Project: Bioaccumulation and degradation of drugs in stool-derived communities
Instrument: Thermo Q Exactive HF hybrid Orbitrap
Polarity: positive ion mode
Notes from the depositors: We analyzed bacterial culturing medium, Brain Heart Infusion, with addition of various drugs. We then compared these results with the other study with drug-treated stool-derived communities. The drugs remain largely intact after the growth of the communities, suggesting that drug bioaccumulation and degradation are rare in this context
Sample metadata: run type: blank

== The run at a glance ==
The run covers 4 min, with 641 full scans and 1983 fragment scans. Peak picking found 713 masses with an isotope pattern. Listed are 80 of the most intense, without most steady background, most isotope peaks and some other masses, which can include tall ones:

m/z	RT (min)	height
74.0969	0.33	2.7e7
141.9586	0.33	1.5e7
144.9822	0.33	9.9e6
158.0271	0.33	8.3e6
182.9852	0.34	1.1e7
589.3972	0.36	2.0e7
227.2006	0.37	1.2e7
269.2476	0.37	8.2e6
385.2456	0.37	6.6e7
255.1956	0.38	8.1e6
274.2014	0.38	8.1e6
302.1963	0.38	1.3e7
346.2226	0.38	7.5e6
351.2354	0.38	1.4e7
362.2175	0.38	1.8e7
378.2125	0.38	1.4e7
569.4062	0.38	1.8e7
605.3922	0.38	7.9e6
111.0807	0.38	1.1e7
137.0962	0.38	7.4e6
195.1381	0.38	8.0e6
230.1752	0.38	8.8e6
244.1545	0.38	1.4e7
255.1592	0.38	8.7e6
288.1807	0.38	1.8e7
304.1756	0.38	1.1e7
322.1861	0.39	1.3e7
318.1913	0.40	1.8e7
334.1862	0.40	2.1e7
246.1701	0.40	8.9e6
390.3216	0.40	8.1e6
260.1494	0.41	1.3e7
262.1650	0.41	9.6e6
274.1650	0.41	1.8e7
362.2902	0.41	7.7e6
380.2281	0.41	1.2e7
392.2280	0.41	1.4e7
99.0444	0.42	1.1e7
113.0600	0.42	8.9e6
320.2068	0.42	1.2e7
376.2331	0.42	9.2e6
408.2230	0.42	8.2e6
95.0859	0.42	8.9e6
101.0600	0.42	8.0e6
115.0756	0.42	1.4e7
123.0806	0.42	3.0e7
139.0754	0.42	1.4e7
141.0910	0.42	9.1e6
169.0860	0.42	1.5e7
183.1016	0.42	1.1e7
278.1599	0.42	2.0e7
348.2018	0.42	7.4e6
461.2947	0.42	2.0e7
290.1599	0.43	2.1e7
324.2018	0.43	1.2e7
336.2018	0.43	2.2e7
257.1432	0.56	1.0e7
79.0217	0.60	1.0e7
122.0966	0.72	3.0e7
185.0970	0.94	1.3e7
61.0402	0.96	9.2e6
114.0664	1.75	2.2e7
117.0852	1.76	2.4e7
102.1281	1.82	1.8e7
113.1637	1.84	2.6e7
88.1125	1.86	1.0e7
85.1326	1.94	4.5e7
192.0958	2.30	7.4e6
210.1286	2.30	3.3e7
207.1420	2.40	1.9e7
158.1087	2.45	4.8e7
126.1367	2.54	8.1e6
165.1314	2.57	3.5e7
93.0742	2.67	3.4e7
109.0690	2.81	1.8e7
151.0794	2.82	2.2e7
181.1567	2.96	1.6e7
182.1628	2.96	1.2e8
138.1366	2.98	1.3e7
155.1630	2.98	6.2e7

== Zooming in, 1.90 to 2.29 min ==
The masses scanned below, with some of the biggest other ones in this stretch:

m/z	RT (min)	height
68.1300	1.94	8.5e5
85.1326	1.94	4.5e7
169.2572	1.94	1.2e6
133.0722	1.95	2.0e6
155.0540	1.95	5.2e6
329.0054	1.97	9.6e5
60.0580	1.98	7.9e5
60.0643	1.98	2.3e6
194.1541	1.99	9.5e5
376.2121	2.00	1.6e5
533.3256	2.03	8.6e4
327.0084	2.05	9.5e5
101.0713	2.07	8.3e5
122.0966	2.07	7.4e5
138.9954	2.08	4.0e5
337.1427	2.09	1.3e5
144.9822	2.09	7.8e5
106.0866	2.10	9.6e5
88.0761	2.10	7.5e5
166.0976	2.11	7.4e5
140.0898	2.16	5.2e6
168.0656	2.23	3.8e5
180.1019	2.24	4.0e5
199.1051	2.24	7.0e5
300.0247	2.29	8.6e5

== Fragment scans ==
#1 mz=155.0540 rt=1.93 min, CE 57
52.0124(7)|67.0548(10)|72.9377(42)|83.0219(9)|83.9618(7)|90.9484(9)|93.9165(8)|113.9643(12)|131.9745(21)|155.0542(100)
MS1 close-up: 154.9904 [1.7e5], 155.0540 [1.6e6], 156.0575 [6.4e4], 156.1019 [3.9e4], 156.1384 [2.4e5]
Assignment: Reads as inorganic or metal-containing ion.

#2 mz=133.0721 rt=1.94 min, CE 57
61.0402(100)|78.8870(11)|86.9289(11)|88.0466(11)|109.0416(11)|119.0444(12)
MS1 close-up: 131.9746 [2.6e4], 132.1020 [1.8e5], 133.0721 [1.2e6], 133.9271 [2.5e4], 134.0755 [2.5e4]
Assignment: Ion C3H9N4O2+, likely [M+H]+ of C3H8N4O2; structure open.
Possible structures for C3H8N4O2 [M+H]+ (probability): methylenediurea, NC(=O)NCNC(N)=O (14%); N-[2-[formyl(methyl)amino]hydrazinyl]formamide, CN(C=O)NNNC=O (8%); CN(CCNN=O)N=O (in silico) (5%); something else (73%)

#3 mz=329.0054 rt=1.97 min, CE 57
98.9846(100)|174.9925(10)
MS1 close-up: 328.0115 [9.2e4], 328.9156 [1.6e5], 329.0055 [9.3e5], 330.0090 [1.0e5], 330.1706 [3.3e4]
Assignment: Ion formula probably C9H19Cl3O4P+. The selected precursor is its M+2 isotope peak.

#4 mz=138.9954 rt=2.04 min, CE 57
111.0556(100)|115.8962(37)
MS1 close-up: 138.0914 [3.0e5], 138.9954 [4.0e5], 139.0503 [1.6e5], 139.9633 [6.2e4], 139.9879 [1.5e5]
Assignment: Reads as inorganic or metal-containing ion. This scan alone may not settle the call.

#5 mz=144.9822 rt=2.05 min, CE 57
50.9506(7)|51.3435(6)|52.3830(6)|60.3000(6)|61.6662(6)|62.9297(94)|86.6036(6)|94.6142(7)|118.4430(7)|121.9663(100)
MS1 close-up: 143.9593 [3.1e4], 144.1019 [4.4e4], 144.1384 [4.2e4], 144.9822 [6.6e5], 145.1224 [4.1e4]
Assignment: Reads as inorganic or metal-containing ion. This scan alone may not settle the call.

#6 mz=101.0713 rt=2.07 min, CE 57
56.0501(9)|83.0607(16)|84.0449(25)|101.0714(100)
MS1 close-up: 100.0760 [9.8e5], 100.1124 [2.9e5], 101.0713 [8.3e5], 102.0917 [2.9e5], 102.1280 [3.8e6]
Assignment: Composition C4H9N2O+; not identified further.
Fragment ions: 56.0501 C3H6N+ (CH3NO lost); 83.0607 C4H7N2+ (H2O lost); 84.0449 C4H6NO+ (NH3 lost); 101.0714 C4H9N2O+ (precursor)

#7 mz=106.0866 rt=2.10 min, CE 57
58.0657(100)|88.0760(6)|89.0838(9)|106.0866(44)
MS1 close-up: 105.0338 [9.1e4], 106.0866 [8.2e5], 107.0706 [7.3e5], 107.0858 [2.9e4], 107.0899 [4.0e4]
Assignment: Ion C4H12NO2+, likely [M+H]+ of C4H11NO2; structure open.
Possible structures for C4H11NO2 [M+H]+ (probability): 2-hydroxy-N,N-dimethylethanamine oxide, C[N+](C)([O-])CCO (49%); something else (51%)
Fragment ions: 58.0657 C3H8N+ (CH4O2 lost); 88.0760 C4H10NO+ (H2O lost); 106.0866 C4H12NO2+ (precursor)

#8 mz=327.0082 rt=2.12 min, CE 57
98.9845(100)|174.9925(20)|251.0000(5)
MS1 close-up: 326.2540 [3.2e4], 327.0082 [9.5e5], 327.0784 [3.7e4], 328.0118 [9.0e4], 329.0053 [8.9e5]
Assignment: Ion formula probably C9H19Cl3O4P+. Likely class: Organic phosphoric acids and derivatives.
Fragment ions: 251.0000 C6H14Cl2O4P+ (C3H5Cl lost)

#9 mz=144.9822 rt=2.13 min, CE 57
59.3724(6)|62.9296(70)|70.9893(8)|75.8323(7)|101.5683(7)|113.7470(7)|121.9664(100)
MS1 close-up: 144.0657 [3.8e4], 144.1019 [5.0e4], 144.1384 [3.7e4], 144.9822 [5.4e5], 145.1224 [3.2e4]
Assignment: Reads as inorganic or metal-containing ion. This scan alone may not settle the call.

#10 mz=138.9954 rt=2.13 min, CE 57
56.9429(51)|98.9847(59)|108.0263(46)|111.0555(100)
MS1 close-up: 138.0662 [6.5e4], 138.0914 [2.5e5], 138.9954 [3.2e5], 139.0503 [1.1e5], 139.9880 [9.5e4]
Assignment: Reads as inorganic or metal-containing ion. This scan alone may not settle the call.

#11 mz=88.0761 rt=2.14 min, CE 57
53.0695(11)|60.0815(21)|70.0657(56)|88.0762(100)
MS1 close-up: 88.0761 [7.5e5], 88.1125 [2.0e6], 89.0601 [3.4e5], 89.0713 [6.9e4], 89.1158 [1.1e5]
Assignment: Ion C4H10NO+, likely [M+H]+ of C4H9NO; structure open. The spectrum may be mixed.
Possible structures for C4H9NO [M+H]+ (probability): 2-(1-Aziridinyl)ethanol, OCCN1CC1 (34%); 1-(methylamino)prop-2-en-1-ol, C=CC(O)NC (5%); 1-(aziridin-1-yl)ethanol, CC(O)N1CC1 (4%); something else (57%)
Fragment ions: 60.0815 C3H10N+ (CO lost); 70.0657 C4H8N+ (H2O lost); 88.0762 C4H10NO+ (precursor)

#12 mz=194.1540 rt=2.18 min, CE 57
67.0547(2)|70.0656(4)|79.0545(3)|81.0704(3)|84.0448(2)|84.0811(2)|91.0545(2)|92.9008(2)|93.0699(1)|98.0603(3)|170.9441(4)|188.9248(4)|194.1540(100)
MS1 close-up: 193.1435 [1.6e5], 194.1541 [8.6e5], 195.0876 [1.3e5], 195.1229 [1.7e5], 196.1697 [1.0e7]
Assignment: Ion C12H20NO+, likely [M+H]+ of C12H19NO; structure open.
Possible structures for C12H19NO [M+H]+ (probability): 1-azatricyclo[7.3.1.05,13]tridecan-2-one, O=C1CCC2CCCC3CCCN1C32 (13%); something else (87%)
Fragment ions: 67.0547 C5H7+; 70.0656 C4H8N+; 79.0545 C6H7+; 81.0704 C6H9+; 84.0448 C4H6NO+; 84.0811 C5H10N+; 91.0545 C7H7+; 93.0699 C7H9+; 98.0603 C5H8NO+ (C7H12 lost); 194.1540 C12H20NO+ (precursor)

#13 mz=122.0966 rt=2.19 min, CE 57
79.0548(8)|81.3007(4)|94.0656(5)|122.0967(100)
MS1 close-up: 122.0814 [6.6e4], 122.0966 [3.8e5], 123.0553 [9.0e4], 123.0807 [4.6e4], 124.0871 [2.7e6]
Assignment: Ion C8H12N+, likely [M+H]+ of C8H11N; structure open. This scan alone may not settle the call.
Possible structures for C8H11N [M+H]+ (probability): 2,6-Xylidine, Cc1cccc(C)c1N (32%); 2,3-Xylidine, Cc1cccc(N)c1C (8%); 2,5-Xylidine, Cc1ccc(C)c(N)c1 (7%); 2,4-Dimethylaniline, Cc1ccc(N)c(C)c1 (4%); something else (49%)
Fragment ions: 79.0548 C6H7+ (C2H5N lost); 94.0656 C6H8N+ (C2H4 lost); 122.0967 C8H12N+ (precursor)

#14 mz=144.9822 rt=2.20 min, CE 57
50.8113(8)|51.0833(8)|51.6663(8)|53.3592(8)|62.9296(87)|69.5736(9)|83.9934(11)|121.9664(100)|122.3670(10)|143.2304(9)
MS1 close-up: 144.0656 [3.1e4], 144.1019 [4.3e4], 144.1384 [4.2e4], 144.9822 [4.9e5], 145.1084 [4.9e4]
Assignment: Reads as inorganic or metal-containing ion. This scan alone may not settle the call.

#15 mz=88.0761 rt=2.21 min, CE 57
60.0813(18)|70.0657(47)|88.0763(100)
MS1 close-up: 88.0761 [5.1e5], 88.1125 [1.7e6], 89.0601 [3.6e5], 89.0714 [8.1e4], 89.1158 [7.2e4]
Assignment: Ion C4H10NO+, likely [M+H]+ of C4H9NO; structure open. The spectrum may be mixed.
Fragment ions: 60.0813 C3H10N+ (CO lost); 70.0657 C4H8N+ (H2O lost); 88.0763 C4H10NO+ (precursor)

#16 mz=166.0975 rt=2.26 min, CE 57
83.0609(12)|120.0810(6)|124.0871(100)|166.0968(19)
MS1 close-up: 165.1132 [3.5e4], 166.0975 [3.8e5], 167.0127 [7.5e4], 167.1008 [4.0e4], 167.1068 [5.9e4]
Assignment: Ion C8H12N3O+, likely [M+H]+ of C8H11N3O; structure open.
Fragment ions: 83.0609 C4H7N2+ (C4H5NO lost); 124.0871 C6H10N3+ (C2H2O lost); 166.0968 C8H12N3O+ (precursor)

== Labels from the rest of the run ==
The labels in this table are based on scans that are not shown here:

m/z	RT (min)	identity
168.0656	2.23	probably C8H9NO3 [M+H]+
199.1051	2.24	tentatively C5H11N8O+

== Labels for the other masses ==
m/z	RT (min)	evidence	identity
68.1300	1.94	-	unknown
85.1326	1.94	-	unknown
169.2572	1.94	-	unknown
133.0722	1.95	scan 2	probably C3H8N4O2 [M+H]+
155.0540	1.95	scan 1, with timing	probably [M+Na]+ of the molecule that gives 133.0722 (C3H8N4O2)
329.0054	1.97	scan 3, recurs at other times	perhaps an isotope peak of C9H19Cl3O4P+ (perhaps background, or a peak's tail)
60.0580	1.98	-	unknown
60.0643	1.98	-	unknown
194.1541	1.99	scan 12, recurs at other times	probably C12H19NO [M+H]+ (perhaps background, or a peak's tail)
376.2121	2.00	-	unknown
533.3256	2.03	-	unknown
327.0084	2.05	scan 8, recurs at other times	tentatively C9H19Cl3O4P+ (perhaps background, or a peak's tail)
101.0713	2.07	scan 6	C4H9N2O+
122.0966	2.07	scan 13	probably C8H11N [M+H]+
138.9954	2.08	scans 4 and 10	probably an inorganic or metal-containing ion
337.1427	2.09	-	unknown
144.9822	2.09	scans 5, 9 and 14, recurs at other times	probably an inorganic or metal-containing ion (perhaps background, or a peak's tail)
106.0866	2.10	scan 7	probably C4H11NO2 [M+H]+
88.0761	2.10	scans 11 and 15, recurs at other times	probably C4H9NO [M+H]+ (the spectrum may be mixed) (perhaps background, or a peak's tail)
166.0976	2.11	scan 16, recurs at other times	probably C8H11N3O [M+H]+ (perhaps background, or a peak's tail)
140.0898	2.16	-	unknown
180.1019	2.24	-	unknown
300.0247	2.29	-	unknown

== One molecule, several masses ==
- At 1.95 min, 2 masses probably come from one molecule, C3H8N4O2: 133.0722 [M+H]+ and 155.0540 [M+Na]+.